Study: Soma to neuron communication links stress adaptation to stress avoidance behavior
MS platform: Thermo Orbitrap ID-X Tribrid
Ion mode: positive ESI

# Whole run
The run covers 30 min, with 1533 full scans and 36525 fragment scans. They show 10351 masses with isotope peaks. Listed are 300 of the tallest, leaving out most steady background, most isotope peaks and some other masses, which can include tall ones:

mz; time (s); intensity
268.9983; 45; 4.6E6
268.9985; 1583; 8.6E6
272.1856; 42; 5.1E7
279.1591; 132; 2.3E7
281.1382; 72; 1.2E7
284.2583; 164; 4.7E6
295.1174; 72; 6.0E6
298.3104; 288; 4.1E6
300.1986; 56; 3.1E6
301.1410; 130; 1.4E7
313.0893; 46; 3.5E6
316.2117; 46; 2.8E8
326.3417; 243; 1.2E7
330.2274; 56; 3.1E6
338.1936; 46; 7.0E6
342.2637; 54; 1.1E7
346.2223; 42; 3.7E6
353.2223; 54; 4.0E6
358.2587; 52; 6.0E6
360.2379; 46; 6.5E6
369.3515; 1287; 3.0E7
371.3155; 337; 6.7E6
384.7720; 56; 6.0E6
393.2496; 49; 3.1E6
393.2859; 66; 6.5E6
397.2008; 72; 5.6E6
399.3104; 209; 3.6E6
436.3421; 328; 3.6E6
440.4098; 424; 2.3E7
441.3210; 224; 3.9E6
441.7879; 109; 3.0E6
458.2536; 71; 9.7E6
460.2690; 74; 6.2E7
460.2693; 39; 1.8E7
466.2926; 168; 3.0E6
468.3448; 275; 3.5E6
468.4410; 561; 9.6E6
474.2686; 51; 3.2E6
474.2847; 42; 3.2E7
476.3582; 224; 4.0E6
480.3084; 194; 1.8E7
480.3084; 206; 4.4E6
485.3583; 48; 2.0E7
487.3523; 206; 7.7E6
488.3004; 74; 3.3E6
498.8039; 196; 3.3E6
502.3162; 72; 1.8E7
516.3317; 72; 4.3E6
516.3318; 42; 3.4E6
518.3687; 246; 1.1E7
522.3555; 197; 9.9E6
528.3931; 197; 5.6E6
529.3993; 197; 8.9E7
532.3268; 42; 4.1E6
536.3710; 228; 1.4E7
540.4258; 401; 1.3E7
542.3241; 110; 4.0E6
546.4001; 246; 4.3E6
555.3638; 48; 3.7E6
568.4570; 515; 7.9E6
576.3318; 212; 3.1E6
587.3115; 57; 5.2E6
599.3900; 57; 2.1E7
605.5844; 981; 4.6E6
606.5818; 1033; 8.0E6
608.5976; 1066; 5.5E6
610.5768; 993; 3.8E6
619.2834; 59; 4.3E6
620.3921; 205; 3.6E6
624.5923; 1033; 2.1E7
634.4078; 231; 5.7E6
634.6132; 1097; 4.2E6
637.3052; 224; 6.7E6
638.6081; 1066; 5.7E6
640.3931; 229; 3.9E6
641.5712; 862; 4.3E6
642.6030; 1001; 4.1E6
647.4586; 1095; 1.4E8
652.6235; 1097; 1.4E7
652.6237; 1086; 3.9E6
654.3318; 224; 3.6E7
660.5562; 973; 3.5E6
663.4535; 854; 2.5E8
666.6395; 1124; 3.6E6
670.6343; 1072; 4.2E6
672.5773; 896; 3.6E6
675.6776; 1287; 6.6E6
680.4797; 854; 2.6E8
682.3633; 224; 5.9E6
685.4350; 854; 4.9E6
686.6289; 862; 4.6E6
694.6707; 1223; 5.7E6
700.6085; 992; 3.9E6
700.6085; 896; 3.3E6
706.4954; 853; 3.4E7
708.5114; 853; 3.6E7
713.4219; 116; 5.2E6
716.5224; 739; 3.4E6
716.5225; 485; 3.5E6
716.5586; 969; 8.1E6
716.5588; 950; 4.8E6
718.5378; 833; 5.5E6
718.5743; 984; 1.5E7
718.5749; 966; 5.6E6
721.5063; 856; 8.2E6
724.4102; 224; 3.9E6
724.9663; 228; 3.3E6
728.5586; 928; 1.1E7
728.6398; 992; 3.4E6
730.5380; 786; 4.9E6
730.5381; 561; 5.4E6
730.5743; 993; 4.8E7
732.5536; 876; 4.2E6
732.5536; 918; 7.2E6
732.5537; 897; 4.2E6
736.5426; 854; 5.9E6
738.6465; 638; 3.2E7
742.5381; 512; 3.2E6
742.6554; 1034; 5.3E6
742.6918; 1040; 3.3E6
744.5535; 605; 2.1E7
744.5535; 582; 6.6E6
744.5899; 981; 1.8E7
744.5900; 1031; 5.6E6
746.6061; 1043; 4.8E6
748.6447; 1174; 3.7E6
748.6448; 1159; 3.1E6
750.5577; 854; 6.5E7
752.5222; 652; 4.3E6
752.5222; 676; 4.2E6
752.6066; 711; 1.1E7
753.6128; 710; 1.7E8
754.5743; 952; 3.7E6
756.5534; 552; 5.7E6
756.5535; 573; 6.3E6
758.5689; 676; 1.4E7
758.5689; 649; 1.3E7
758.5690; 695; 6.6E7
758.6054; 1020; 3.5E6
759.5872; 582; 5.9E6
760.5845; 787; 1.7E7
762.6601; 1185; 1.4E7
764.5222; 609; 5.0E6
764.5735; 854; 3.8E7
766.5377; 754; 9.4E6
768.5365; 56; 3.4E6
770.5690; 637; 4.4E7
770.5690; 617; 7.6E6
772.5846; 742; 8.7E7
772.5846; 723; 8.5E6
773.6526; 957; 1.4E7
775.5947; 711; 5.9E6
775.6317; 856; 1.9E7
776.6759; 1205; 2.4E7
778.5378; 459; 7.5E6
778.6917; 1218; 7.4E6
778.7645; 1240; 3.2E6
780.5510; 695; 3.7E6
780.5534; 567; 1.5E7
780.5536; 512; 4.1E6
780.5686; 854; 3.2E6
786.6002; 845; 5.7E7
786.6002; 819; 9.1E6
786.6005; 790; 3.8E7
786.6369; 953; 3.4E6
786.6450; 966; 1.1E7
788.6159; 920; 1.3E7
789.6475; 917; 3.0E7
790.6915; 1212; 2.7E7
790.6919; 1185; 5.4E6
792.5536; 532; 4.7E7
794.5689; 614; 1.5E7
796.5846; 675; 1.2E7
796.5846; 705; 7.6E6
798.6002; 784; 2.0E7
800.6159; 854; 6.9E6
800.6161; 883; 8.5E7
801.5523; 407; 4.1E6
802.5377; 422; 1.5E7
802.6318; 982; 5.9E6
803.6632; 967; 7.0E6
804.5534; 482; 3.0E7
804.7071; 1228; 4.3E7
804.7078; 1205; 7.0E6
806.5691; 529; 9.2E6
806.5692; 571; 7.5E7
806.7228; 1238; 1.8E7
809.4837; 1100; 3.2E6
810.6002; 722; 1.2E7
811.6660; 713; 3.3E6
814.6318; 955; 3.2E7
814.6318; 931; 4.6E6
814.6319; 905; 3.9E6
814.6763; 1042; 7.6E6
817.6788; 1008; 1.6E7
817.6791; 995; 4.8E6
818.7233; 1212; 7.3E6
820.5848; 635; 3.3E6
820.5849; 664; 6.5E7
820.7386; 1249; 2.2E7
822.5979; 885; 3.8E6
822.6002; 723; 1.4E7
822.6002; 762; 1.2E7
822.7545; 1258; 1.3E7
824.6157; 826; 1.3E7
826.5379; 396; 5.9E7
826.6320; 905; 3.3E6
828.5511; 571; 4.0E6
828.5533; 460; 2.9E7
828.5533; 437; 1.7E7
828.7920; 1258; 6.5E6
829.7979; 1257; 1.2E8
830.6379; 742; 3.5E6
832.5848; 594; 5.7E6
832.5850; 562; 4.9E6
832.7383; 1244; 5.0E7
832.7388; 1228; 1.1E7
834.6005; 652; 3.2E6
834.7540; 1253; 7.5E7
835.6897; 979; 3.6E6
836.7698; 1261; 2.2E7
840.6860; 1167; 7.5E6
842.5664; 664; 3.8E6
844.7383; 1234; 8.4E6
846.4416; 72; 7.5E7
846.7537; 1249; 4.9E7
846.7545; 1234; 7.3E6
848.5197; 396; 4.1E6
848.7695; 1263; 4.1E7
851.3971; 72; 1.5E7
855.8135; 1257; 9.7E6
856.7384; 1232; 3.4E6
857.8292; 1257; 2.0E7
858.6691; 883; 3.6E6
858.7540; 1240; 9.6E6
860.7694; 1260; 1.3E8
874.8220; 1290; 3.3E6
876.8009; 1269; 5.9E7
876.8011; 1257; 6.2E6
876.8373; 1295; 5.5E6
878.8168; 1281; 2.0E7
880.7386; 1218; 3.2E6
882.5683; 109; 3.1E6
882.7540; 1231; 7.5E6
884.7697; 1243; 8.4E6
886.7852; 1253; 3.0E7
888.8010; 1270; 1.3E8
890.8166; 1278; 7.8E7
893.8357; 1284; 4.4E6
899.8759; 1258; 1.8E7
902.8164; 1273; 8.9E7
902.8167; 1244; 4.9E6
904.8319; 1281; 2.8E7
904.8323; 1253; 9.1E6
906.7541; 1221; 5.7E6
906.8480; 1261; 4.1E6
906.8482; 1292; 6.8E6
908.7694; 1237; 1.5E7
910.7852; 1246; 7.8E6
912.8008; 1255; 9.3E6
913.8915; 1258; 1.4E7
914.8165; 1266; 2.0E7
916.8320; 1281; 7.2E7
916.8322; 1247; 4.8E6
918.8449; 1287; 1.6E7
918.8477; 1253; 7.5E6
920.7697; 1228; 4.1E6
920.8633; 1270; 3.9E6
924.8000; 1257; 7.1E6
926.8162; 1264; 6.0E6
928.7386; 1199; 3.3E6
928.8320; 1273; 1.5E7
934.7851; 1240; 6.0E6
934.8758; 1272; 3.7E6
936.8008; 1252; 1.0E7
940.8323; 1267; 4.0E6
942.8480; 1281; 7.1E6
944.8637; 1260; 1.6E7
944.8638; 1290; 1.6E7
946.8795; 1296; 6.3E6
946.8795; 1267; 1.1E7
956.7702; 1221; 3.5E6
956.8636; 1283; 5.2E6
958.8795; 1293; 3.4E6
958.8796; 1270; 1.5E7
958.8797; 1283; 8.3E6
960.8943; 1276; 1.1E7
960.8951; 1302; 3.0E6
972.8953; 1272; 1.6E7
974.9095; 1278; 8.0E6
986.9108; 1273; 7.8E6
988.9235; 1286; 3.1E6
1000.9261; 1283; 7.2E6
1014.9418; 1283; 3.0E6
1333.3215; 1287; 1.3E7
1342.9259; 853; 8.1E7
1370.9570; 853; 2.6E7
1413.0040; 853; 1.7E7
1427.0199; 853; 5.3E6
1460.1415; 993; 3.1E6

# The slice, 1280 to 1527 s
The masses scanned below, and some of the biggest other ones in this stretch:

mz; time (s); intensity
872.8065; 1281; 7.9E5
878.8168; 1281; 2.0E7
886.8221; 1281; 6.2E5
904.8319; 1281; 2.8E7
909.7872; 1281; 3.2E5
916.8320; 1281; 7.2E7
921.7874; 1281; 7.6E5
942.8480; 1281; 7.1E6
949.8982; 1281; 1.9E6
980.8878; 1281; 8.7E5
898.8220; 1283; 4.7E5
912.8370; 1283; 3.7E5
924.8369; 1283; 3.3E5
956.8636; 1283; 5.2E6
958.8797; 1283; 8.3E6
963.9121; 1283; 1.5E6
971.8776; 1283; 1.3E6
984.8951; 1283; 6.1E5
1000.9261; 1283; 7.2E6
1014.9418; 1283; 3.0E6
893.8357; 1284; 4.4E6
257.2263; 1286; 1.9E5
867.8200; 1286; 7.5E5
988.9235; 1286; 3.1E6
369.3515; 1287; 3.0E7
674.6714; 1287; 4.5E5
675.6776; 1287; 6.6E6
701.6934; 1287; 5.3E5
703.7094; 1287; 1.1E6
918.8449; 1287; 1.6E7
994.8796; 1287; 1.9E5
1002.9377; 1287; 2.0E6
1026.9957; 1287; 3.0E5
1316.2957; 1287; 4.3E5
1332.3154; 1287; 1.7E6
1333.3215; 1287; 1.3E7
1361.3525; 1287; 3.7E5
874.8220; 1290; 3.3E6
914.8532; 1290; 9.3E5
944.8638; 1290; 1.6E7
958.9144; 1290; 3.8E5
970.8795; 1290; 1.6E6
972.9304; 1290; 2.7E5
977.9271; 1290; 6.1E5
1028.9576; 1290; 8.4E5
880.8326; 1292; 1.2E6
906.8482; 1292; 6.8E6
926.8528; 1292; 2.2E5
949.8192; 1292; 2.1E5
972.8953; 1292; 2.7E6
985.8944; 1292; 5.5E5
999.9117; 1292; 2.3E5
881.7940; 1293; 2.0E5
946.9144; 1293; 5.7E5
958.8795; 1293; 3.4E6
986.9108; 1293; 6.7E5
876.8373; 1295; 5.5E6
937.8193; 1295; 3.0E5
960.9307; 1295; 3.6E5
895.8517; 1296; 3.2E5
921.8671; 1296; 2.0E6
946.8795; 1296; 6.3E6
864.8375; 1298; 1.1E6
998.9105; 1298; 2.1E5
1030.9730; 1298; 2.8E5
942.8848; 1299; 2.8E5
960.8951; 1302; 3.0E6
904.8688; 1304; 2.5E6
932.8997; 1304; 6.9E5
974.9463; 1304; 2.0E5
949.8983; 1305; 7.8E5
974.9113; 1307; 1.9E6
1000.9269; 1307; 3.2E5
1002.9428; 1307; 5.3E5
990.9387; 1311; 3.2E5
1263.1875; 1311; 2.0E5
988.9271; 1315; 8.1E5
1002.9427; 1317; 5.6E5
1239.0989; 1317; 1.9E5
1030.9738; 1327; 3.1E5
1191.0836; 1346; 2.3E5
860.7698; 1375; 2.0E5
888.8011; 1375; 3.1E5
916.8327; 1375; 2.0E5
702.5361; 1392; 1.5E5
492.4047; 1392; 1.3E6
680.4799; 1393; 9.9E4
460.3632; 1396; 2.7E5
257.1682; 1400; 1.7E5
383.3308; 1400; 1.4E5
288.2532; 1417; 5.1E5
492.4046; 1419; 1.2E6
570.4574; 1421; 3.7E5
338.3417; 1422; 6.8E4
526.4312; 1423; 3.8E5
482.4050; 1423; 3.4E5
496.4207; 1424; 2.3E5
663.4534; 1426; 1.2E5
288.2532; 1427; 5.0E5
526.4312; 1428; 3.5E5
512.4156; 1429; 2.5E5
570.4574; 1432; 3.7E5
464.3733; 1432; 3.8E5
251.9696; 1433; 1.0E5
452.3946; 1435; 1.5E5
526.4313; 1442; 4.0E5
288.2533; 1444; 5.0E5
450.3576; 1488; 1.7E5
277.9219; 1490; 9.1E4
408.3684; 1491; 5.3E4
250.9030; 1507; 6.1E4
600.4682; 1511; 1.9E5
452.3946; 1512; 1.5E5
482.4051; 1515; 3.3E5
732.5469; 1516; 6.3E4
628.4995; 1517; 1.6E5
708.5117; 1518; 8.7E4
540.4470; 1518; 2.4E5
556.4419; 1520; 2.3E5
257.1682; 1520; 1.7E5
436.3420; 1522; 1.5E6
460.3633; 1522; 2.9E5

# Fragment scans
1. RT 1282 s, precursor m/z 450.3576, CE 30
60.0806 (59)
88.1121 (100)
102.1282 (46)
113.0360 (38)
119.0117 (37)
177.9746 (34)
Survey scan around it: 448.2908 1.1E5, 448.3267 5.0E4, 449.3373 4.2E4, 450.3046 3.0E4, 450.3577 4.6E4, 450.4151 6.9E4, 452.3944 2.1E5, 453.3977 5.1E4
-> Best ion formula, uncertain: C27H48NO4+. (p = 0.53) The spectrum may be mixed.

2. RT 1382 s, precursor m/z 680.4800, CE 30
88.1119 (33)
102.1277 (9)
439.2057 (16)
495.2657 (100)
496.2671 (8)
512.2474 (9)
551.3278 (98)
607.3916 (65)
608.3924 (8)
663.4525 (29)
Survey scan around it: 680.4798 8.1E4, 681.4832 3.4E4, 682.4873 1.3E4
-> Best ion formula, uncertain: C42H67NO4P+. (p = 0.64)

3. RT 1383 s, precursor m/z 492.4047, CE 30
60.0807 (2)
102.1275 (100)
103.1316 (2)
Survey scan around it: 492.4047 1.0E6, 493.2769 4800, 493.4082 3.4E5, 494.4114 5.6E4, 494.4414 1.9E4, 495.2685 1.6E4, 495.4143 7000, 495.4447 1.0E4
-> Best ion formula, uncertain: C30H54NO4+. (p = 0.59)

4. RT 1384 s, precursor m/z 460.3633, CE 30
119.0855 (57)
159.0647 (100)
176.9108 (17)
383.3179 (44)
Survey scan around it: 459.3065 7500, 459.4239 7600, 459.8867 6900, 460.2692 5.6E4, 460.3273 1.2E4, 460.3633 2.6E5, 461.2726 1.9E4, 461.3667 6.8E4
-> Best ion formula, uncertain: C25H50NO6+.

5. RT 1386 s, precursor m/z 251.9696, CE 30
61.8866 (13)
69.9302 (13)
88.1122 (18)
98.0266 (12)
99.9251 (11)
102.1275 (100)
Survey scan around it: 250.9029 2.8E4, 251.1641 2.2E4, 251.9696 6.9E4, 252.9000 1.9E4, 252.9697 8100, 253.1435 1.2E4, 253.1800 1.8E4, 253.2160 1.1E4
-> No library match. Formula: undetermined.

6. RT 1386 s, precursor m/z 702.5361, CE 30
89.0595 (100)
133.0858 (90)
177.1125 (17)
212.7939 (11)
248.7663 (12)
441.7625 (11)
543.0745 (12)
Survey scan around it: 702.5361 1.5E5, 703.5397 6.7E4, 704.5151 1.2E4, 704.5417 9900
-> Assigned ions: 133.0858 C6H13O3+, 89.0595 C4H9O2+. C35H76NO12+; most likely C35H72O12 as [M+NH4]+. No structure assigned. (p = 0.83). Class: Organooxygen compounds.
Candidates for C35H72O12 [M+NH4]+, with the chance of each:
0.46 CCCCCCCCCCCCCOCCOCCOCCOCCOCCOCCOCCOCCOCCOCCOCCO
0.04 CC(C)CCCCCCCCCCOCCOCCOCCOCCOCCOCCOCCOCCOCCOCCOCCO
0.50 other

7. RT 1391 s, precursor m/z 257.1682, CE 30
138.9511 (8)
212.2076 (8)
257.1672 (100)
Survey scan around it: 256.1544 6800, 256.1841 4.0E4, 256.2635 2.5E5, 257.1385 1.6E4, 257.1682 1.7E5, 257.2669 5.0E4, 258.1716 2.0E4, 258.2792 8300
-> Best ion formula, uncertain: C13H25N2OS+. A better scan would help confirm this.

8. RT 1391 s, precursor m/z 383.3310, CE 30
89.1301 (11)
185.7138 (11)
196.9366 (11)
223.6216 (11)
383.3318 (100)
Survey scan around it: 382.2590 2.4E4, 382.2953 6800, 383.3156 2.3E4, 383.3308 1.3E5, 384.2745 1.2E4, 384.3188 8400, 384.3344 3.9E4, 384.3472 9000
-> Composition C27H43O+; not identified further. A better scan would help confirm this.

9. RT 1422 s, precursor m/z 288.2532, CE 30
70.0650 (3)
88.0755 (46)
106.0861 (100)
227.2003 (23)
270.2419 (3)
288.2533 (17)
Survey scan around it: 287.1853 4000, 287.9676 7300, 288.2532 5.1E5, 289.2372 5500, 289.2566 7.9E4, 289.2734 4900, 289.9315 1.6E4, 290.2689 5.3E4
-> Level 2: Lauryl diethanolamide | C16H33NO3 | [M+H]+ | C(CO)N(CCO)C(=O)CCCCCCCCCCC Chain isomers are possible.

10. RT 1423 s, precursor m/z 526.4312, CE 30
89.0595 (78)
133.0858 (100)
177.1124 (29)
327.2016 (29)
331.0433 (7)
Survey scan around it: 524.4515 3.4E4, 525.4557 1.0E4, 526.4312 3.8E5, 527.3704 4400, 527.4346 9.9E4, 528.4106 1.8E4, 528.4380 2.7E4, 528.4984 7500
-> C27H60NO8+; most likely C27H56O8 as [M+NH4]+. No structure assigned. (p = 0.98).
Candidates for C27H56O8 [M+NH4]+, with the chance of each:
0.19 CCCCCCCCCCCCCOCCOCCOCCOCCOCCOCCOCCO
0.10 CCCCCCCCCCCC(C)OCCOCCOCCOCCOCCOCCOCCO (in silico)
0.71 other

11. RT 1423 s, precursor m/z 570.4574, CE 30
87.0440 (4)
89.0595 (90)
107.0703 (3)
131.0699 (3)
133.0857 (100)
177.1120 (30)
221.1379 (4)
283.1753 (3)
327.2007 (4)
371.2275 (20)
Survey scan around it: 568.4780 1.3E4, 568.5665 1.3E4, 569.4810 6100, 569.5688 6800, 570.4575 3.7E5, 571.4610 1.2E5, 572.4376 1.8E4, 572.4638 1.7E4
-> C29H64NO9+; most likely C29H60O9 as [M+NH4]+. No structure assigned. (p = 0.96).
Candidates for C29H60O9 [M+NH4]+, with the chance of each:
0.26 CCCCCCCCCCCC(C)OCCOCCOCCOCCOCCOCCOCCOCCO
0.14 CCCCCCCCCCCCCOCCOCCOCCOCCOCCOCCOCCOCCO
0.04 CCCCCCCCCCC(CC)OCCOCCOCCOCCOCCOCCOCCOCCO (in silico)
0.03 CCCCCCC(CCCCCC)OCCOCCOCCOCCOCCOCCOCCOCCO (in silico)
0.53 other

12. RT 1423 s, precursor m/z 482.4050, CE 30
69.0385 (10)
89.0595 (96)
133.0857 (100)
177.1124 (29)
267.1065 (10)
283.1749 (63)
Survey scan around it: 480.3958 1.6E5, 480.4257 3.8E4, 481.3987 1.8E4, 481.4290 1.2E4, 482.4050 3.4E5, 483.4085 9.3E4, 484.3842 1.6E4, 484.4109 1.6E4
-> C25H56NO7+; most likely C25H52O7 as [M+NH4]+. No structure assigned. (p = 0.93).
Candidates for C25H52O7 [M+NH4]+, with the chance of each:
0.28 CCCCCCCCCCCCCOCCOCCOCCOCCOCCOCCO
0.06 CCCCCCCCCCCC(C)OCCOCCOCCOCCOCCOCCO (in silico)
0.66 other

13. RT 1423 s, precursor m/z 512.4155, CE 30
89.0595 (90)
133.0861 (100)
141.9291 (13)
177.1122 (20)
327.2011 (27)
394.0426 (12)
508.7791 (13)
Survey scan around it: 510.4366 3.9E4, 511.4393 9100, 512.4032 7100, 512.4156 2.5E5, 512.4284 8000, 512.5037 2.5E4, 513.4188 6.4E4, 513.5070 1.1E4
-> C26H58NO8+; most likely C26H54O8 as [M+NH4]+. No structure assigned. (p = 0.95)

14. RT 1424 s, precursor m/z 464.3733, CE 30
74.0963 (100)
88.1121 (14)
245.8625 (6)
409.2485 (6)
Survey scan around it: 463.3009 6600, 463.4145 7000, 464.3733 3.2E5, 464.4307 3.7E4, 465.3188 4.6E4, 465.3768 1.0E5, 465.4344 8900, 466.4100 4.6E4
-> Fragments: 88.1121 C5H14N+, 74.0963 C4H12N+. Composition C28H50NO4+; not identified further. (p = 0.92)

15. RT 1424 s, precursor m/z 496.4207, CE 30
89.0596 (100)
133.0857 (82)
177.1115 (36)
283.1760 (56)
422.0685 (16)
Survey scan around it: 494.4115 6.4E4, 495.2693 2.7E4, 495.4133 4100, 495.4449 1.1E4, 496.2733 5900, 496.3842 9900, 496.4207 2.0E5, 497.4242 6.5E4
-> C26H58NO7+; most likely C26H54O7 as [M+NH4]+. No structure assigned. (p = 0.91)

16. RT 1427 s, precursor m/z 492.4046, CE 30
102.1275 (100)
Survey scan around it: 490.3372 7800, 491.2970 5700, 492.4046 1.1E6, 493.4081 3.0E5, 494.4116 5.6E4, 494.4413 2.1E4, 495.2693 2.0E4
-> Best ion formula, uncertain: C30H54NO4+. (p = 0.65)

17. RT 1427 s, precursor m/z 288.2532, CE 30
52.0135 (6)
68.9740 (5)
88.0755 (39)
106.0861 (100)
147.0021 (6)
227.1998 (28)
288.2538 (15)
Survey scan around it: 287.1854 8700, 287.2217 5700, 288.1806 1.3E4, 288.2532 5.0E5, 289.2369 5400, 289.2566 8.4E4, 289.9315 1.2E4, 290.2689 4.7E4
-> Assigned ions: 227.1998 C14H27O2+, 106.0861 C4H12NO2+, 88.0755 C4H10NO+. [M+H]+ of C16H33NO3: Lauryl diethanolamide, CCCCCCCCCCCC(=O)N(CCO)CCO, or an isomer much like it. (p = 0.99).
Candidates for C16H33NO3 [M+H]+, with the chance of each:
0.16 Lauryl diethanolamide, CCCCCCCCCCCC(=O)N(CCO)CCO
0.84 other

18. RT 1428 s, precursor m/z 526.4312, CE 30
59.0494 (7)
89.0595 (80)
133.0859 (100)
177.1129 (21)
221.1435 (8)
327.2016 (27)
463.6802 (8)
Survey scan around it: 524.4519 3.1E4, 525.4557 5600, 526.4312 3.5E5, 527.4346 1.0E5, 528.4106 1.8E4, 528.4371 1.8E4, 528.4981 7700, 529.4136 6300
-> C27H60NO8+; most likely C27H56O8 as [M+NH4]+. No structure assigned. (p = 0.98).
Candidates for C27H56O8 [M+NH4]+, with the chance of each:
0.19 CCCCCCCCCCCCCOCCOCCOCCOCCOCCOCCOCCO
0.10 CCCCCCCCCCCC(C)OCCOCCOCCOCCOCCOCCOCCO (in silico)
0.71 other

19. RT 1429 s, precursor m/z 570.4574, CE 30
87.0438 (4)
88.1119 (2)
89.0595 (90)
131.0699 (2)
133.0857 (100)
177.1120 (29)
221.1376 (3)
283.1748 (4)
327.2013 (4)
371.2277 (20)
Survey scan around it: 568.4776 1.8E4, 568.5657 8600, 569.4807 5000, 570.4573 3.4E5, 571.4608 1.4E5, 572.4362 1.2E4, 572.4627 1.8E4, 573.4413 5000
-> C29H64NO9+; most likely C29H60O9 as [M+NH4]+. No structure assigned. (p = 0.96).
Candidates for C29H60O9 [M+NH4]+, with the chance of each:
0.26 CCCCCCCCCCCC(C)OCCOCCOCCOCCOCCOCCOCCOCCO
0.14 CCCCCCCCCCCCCOCCOCCOCCOCCOCCOCCOCCOCCO
0.04 CCCCCCCCCCC(CC)OCCOCCOCCOCCOCCOCCOCCOCCO (in silico)
0.03 CCCCCCC(CCCCCC)OCCOCCOCCOCCOCCOCCOCCOCCO (in silico)
0.53 other

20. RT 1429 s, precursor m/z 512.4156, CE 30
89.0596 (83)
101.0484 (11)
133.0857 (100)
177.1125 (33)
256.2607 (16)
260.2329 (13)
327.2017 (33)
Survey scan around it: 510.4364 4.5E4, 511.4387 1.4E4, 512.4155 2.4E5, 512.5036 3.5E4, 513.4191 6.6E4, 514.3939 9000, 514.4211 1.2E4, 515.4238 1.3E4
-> Fragment formulas: 177.1125 C8H17O4+, 133.0857 C6H13O3+, 89.0596 C4H9O2+. C26H58NO8+; most likely C26H54O8 as [M+NH4]+. No structure assigned. (p = 0.95)

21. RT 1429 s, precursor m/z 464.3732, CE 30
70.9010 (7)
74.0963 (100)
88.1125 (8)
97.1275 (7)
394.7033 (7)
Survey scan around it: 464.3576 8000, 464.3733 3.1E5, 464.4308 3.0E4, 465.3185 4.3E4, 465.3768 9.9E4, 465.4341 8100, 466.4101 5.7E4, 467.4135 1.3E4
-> Composition C28H50NO4+; not identified further. (p = 0.93)

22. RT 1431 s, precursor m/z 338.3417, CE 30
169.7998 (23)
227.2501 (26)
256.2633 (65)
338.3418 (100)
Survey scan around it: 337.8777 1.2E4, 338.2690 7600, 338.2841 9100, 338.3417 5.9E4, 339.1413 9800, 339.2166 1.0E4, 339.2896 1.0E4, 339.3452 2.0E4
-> Composition C22H44NO+; not identified further. (p = 0.91)

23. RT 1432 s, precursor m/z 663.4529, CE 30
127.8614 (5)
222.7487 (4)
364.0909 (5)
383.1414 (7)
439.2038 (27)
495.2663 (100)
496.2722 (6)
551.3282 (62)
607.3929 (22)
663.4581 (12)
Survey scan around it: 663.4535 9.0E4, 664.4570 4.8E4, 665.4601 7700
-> Putatively Tris(2,4-di-tert-butylphenyl)phosphate (C42H63O4P, [M+H]+): CC(C)(C)c1ccc(OP(=O)(Oc2ccc(C(C)(C)C)cc2C(C)(C)C)Oc2ccc(C(C)(C)C)cc2C(C)(C)C)c(C(C)(C)C)c1

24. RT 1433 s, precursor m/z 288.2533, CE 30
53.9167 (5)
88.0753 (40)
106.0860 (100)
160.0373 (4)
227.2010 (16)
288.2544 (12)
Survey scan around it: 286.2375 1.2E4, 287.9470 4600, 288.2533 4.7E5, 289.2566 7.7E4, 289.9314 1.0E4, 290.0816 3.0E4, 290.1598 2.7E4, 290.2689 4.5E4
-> Fragments: 227.2010 C14H27O2+, 106.0860 C4H12NO2+, 88.0753 C4H10NO+. [M+H]+ of C16H33NO3: Lauryl diethanolamide, CCCCCCCCCCCC(=O)N(CCO)CCO, or an isomer much like it. (p = 0.99).
Candidates for C16H33NO3 [M+H]+, with the chance of each:
0.16 Lauryl diethanolamide, CCCCCCCCCCCC(=O)N(CCO)CCO
0.84 other

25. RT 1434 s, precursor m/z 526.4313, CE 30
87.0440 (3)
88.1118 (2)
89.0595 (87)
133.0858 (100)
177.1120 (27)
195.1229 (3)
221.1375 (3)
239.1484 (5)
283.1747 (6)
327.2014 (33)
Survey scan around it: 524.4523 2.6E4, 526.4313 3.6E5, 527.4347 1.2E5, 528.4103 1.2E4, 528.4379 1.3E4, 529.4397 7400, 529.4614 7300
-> C27H60NO8+; most likely C27H56O8 as [M+NH4]+. No structure assigned. (p = 0.99).
Candidates for C27H56O8 [M+NH4]+, with the chance of each:
0.19 CCCCCCCCCCCCCOCCOCCOCCOCCOCCOCCOCCO
0.10 CCCCCCCCCCCC(C)OCCOCCOCCOCCOCCOCCOCCO (in silico)
0.71 other

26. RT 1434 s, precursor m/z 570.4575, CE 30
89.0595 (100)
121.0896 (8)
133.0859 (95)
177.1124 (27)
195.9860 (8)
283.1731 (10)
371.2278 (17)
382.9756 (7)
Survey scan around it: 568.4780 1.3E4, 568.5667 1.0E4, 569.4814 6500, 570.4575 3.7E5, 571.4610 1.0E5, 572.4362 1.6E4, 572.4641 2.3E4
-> Assigned product ions: 177.1124 C8H17O4+, 133.0859 C6H13O3+, 89.0595 C4H9O2+. C29H64NO9+; most likely C29H60O9 as [M+NH4]+. No structure assigned. (p = 0.95).
Candidates for C29H60O9 [M+NH4]+, with the chance of each:
0.26 CCCCCCCCCCCC(C)OCCOCCOCCOCCOCCOCCOCCOCCO
0.14 CCCCCCCCCCCCCOCCOCCOCCOCCOCCOCCOCCOCCO
0.04 CCCCCCCCCCC(CC)OCCOCCOCCOCCOCCOCCOCCOCCO (in silico)
0.03 CCCCCCC(CCCCCC)OCCOCCOCCOCCOCCOCCOCCOCCO (in silico)
0.53 other

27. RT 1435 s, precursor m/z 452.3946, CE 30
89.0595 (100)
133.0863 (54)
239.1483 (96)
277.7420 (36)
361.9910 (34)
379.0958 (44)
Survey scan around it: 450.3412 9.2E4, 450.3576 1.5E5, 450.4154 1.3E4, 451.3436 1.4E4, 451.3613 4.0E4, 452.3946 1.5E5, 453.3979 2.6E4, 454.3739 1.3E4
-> C24H54NO6+; most likely C24H50O6 as [M+NH4]+. No structure assigned. (p = 0.93)

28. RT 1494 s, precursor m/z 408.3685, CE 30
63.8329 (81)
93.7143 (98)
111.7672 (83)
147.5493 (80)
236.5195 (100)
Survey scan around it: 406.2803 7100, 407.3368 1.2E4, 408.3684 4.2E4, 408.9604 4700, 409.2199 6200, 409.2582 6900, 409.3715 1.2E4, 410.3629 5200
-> Best ion formula, uncertain: C22H50NO5+. A better scan would help confirm this. Much of the strong signal is not assigned to this ion.

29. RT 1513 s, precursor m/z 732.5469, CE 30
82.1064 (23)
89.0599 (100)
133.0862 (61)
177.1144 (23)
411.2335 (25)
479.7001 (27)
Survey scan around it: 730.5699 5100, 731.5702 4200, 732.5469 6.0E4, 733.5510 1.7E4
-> Composition C36H78NO13+; not identified further. (p = 0.97)

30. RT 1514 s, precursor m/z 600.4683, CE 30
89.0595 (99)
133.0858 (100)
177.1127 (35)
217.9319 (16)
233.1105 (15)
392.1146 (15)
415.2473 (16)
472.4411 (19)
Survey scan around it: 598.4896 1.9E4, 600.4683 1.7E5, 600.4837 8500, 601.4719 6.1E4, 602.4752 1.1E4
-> Tentatively Polidocanol, CCCCCCCCCCCCOCCOCCOCCOCCOCCOCCOCCOCCOCCO or a related isomer (C30H62O10, [M+NH4]+). (p = 0.70)

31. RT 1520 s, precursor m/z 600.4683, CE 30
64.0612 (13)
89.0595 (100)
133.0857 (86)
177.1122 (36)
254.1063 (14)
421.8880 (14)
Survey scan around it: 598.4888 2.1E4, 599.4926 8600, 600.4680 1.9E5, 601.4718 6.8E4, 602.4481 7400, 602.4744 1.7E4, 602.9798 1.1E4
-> Likely Polidocanol, CCCCCCCCCCCCOCCOCCOCCOCCOCCOCCOCCOCCOCCO or a close isomer (C30H62O10, [M+NH4]+). (p = 0.86) Class: Organooxygen compounds.

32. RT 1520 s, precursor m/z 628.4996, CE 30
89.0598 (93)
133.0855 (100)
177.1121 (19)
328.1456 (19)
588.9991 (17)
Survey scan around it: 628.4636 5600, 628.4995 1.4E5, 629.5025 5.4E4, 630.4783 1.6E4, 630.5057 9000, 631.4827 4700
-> C32H70NO10+; most likely C32H66O10 as [M+NH4]+. No structure assigned. (p = 0.72).
Candidates for C32H66O10 [M+NH4]+, with the chance of each:
0.26 CCCCCCCCCCCCCCOCCOCCOCCOCCOCCOCCOCCOCCOCCO
0.05 CCCCCCCCOCCOCCOCCOCCOCCOCCOCCOCCOCCOCCCCCC
0.03 CCCCCCCOCCOCCOCCOCCOCCOCCOCCOCCOCCOCCCCCCC
0.66 other

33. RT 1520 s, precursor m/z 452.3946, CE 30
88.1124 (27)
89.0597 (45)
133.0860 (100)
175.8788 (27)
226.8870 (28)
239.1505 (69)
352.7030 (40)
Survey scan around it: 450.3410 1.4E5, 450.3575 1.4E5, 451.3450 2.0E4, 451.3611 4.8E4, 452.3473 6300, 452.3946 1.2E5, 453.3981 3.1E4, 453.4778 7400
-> Best ion formula, uncertain: C24H54NO6+. (p = 0.80)

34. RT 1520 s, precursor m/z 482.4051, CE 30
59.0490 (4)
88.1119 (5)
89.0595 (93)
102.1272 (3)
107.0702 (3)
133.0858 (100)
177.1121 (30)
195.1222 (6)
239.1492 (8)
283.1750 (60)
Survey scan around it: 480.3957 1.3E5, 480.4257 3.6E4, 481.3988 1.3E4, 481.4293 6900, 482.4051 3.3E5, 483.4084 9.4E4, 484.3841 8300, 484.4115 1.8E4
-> Assigned ions: 283.1750 C12H27O7+, 239.1492 C10H23O6+, 195.1222 C8H19O5+. C25H56NO7+; most likely C25H52O7 as [M+NH4]+. No structure assigned. (p = 0.89). Class: Organooxygen compounds.
Candidates for C25H52O7 [M+NH4]+, with the chance of each:
0.27 CCCCCCCCCCCCCOCCOCCOCCOCCOCCOCCO
0.08 CCCCCCCCCCCC(C)OCCOCCOCCOCCOCCOCCO (in silico)
0.65 other

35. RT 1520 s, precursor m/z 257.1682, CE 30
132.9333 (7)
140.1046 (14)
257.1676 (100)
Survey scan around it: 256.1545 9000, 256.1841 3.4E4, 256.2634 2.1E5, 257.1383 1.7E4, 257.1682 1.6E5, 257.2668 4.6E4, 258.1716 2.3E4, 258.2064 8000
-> Best ion formula, uncertain: C13H25N2OS+. A better scan would help confirm this.

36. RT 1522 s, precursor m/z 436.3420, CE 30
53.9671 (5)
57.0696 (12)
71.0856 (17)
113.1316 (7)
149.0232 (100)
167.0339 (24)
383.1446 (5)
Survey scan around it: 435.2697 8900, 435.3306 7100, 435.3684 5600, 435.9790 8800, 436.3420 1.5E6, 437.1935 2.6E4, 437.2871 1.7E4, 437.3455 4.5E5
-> Assigned ions: 167.0339 C8H7O4+, 149.0232 C8H5O3+, 113.1316 C8H17+, 71.0856 C5H11+, 57.0696 C4H9+. C26H46NO4+; most likely C26H42O4 as [M+NH4]+. No structure assigned. (p = 0.93).
Candidates for C26H42O4 [M+NH4]+, with the chance of each:
0.11 Dinonyl phthalate, CCCCCCCCCOC(=O)c1ccccc1C(=O)OCCCCCCCCC
0.05 Octyl decyl phthalate, CCCCCCCCCCOC(=O)c1ccccc1C(=O)OCCCCCCCC
0.04 1-O-heptyl 2-O-undecyl benzene-1,2-dicarboxylate, CCCCCCCCCCCOC(=O)c1ccccc1C(=O)OCCCCCCC
0.03 bis(2-ethylheptyl) benzene-1,2-dicarboxylate, CCCCCC(CC)COC(=O)c1ccccc1C(=O)OCC(CC)CCCCC
0.77 other

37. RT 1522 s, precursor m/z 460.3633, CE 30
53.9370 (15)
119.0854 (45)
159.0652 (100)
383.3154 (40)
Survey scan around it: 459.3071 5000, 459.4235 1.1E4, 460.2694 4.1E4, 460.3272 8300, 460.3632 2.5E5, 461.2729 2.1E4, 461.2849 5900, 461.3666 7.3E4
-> Best ion formula, uncertain: C25H50NO6+.

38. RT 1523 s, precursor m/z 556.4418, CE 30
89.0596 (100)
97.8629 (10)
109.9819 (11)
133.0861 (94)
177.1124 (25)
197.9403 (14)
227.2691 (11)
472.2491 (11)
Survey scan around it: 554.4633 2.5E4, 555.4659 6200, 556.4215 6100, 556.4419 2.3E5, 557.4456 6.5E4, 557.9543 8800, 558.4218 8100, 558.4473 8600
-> Tentatively Octaethylene glycol monododecyl ether, CCCCCCCCCCCCOCCOCCOCCOCCOCCOCCOCCOCCO or a related isomer (C28H58O9, [M+NH4]+). (p = 0.52).
Candidates for C28H58O9 [M+NH4]+, with the chance of each:
0.44 Octaethylene glycol monododecyl ether, CCCCCCCCCCCCOCCOCCOCCOCCOCCOCCOCCOCCO
0.56 other

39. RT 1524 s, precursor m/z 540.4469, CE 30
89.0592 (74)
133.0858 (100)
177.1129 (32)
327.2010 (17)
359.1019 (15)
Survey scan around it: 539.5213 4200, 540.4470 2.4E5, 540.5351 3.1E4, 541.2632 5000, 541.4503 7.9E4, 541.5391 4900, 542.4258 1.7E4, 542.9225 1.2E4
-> Tentatively CCCCCCCCCCCCCCOCCOCCOCCOCCOCCOCCOCCO or a related isomer (C28H58O8, [M+NH4]+). (p = 0.59) Class: Organooxygen compounds.

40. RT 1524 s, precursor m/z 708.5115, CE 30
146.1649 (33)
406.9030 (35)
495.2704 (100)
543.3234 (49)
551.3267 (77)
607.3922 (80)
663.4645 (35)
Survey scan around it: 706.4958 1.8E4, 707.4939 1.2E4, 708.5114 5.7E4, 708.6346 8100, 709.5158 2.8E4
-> Best ion formula, uncertain: C49H67NNaO+. A better scan would help confirm this.

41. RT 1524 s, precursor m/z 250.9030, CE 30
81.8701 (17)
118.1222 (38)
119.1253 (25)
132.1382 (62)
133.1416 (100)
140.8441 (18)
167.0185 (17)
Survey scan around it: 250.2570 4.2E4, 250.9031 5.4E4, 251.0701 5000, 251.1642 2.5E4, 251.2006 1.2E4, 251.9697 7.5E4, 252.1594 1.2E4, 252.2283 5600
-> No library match. Formula: undetermined. The spectrum may be mixed.

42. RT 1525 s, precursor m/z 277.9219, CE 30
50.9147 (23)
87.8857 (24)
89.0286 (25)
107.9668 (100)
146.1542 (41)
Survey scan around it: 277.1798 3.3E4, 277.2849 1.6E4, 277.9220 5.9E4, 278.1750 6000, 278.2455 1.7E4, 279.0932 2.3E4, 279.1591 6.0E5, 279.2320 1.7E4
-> Likely inorganic or metal-containing ion. (p = 0.65) The spectrum may be mixed.

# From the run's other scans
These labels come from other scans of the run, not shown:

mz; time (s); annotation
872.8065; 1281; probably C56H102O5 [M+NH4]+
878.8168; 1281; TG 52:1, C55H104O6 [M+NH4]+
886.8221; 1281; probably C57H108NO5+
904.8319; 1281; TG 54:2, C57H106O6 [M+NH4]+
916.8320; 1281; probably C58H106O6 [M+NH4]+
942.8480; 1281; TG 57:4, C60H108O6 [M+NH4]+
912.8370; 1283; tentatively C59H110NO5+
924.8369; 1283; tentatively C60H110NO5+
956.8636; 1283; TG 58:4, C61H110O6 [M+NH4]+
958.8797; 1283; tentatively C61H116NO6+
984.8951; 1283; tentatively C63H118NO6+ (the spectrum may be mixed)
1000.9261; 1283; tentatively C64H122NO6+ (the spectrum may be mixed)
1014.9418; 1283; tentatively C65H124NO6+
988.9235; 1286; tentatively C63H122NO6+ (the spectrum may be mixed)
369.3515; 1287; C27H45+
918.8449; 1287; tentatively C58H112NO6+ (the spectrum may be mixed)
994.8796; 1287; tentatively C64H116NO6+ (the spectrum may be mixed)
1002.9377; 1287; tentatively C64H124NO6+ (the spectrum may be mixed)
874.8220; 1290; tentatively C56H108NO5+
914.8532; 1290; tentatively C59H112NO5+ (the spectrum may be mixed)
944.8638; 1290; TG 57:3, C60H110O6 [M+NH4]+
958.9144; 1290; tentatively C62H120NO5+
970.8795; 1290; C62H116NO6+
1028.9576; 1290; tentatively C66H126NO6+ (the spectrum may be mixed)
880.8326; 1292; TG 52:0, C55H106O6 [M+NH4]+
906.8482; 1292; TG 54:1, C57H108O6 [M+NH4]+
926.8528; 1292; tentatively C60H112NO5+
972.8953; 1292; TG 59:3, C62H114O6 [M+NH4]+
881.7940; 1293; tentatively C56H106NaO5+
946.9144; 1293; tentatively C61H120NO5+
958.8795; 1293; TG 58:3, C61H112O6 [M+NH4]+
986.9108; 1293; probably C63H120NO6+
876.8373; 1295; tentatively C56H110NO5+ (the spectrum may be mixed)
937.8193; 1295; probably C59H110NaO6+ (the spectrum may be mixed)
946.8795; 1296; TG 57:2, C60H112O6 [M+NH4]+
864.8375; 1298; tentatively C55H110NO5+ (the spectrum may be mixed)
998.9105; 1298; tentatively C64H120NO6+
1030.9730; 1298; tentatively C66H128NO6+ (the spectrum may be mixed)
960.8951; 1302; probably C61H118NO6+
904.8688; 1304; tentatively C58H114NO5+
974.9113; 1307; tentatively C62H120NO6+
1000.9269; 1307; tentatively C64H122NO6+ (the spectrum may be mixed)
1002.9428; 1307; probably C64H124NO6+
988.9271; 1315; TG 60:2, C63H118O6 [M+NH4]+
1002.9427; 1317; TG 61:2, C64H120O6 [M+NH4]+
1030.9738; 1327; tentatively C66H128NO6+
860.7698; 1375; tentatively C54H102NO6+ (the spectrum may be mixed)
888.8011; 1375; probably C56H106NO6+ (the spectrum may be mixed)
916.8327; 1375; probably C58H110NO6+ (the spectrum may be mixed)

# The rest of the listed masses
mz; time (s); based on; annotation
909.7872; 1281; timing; probably [M+Na]+ of the molecule that gives 904.8319 (TG 54:2)
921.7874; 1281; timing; probably [M+Na]+ of the molecule that gives 916.8320 (C58H106O6)
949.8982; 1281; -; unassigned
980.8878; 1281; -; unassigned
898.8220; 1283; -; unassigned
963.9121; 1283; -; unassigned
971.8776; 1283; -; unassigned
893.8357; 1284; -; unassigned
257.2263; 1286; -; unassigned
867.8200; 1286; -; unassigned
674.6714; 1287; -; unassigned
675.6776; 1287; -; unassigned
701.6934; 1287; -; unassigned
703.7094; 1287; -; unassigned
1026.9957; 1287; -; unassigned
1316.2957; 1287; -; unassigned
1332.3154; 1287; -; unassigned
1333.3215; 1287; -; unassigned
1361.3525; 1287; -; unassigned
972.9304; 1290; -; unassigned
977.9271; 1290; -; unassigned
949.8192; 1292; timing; probably [M+Na]+ of the molecule that gives 944.8638 (TG 57:3)
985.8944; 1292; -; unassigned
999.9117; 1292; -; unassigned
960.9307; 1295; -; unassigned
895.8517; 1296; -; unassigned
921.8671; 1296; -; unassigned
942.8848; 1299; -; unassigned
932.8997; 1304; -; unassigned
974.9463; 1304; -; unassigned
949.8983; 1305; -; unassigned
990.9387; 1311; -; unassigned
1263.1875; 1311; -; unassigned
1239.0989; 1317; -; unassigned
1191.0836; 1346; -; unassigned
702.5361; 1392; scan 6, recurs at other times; probably C35H72O12 [M+NH4]+ (perhaps background, or a peak's tail)
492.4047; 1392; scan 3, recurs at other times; tentatively C30H54NO4+ (perhaps background, or a peak's tail)
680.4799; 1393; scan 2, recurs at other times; tentatively C42H67NO4P+ (perhaps background, or a peak's tail)
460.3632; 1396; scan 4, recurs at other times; tentatively C25H50NO6+ (perhaps background, or a peak's tail)
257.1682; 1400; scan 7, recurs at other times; tentatively C13H25N2OS+ (perhaps background, or a peak's tail)
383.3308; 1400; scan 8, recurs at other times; probably C27H43O+ (perhaps background, or a peak's tail)
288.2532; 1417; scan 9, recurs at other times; putatively Lauryl diethanolamide or an isomer, C16H33NO3 [M+H]+, usually a lab contaminant (perhaps background, or a peak's tail)
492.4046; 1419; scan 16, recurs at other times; tentatively C30H54NO4+ (perhaps background, or a peak's tail)
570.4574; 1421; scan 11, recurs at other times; probably C29H60O9 [M+NH4]+ (perhaps background, or a peak's tail)
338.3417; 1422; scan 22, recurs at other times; C22H44NO+ (perhaps background, or a peak's tail)
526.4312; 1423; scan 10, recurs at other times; probably C27H56O8 [M+NH4]+ (perhaps background, or a peak's tail)
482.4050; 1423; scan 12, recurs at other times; probably C25H52O7 [M+NH4]+ (perhaps background, or a peak's tail)
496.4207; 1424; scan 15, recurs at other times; probably C26H54O7 [M+NH4]+ (perhaps background, or a peak's tail)
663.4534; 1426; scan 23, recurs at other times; putatively Tris(2,4-di-tert-butylphenyl)phosphate, C42H63O4P [M+H]+, usually a lab contaminant (perhaps background, or a peak's tail)
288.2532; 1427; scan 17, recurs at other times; Lauryl diethanolamide or an isomer, C16H33NO3 [M+H]+, usually a lab contaminant (perhaps background, or a peak's tail)
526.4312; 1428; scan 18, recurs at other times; probably C27H56O8 [M+NH4]+ (perhaps background, or a peak's tail)
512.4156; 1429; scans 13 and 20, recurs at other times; probably C26H54O8 [M+NH4]+ (perhaps background, or a peak's tail)
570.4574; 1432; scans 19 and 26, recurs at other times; probably C29H60O9 [M+NH4]+ (perhaps background, or a peak's tail)
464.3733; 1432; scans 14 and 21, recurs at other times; C28H50NO4+ (perhaps background, or a peak's tail)
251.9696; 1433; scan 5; unassigned
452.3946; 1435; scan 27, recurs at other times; probably C24H50O6 [M+NH4]+ (perhaps background, or a peak's tail)
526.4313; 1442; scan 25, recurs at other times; probably C27H56O8 [M+NH4]+ (perhaps background, or a peak's tail)
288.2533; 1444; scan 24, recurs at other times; Lauryl diethanolamide or an isomer, C16H33NO3 [M+H]+, usually a lab contaminant (perhaps background, or a peak's tail)
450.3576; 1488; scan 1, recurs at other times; tentatively C27H48NO4+ (the spectrum may be mixed) (perhaps background, or a peak's tail)
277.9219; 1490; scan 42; probably an inorganic or metal-containing ion
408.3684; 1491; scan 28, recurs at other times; tentatively C22H50NO5+ (the spectrum may be mixed) (perhaps background, or a peak's tail)
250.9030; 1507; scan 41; unassigned
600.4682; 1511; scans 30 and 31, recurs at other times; likely Polidocanol or an isomer, C30H62O10 [M+NH4]+, usually a lab contaminant (perhaps background, or a peak's tail)
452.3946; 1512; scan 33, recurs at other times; tentatively C24H54NO6+ (perhaps background, or a peak's tail)
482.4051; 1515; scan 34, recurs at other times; probably C25H52O7 [M+NH4]+ (perhaps background, or a peak's tail)
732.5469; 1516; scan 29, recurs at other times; C36H78NO13+ (perhaps background, or a peak's tail)
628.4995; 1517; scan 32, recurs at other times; probably C32H66O10 [M+NH4]+ (perhaps background, or a peak's tail)
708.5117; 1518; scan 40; tentatively C49H67NNaO+
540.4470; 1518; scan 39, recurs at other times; tentatively CCCCCCCCCCCCCCOCCOCCOCCOCCOCCOCCOCCO or an isomer, C28H58O8 [M+NH4]+, usually a lab contaminant (perhaps background, or a peak's tail)
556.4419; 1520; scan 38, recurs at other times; tentatively Octaethylene glycol monododecyl ether or an isomer, C28H58O9 [M+NH4]+, usually a lab contaminant (perhaps background, or a peak's tail)
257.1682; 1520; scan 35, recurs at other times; tentatively C13H25N2OS+ (perhaps background, or a peak's tail)
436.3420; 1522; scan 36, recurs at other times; probably C26H42O4 [M+NH4]+ (perhaps background, or a peak's tail)
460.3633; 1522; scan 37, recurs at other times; tentatively C25H50NO6+ (perhaps background, or a peak's tail)

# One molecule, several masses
- At 1281 s, 2 masses probably come from one molecule, TG 54:2 (C57H106O6): 904.8319 [M+NH4]+ and 909.7872 [M+Na]+.
- At 1281 s, 2 masses probably come from one molecule, C58H106O6: 916.8320 [M+NH4]+ and 921.7874 [M+Na]+.
- At 1290 s, 2 masses probably come from one molecule, TG 57:3 (C60H110O6): 944.8638 [M+NH4]+ and 949.8192 [M+Na]+.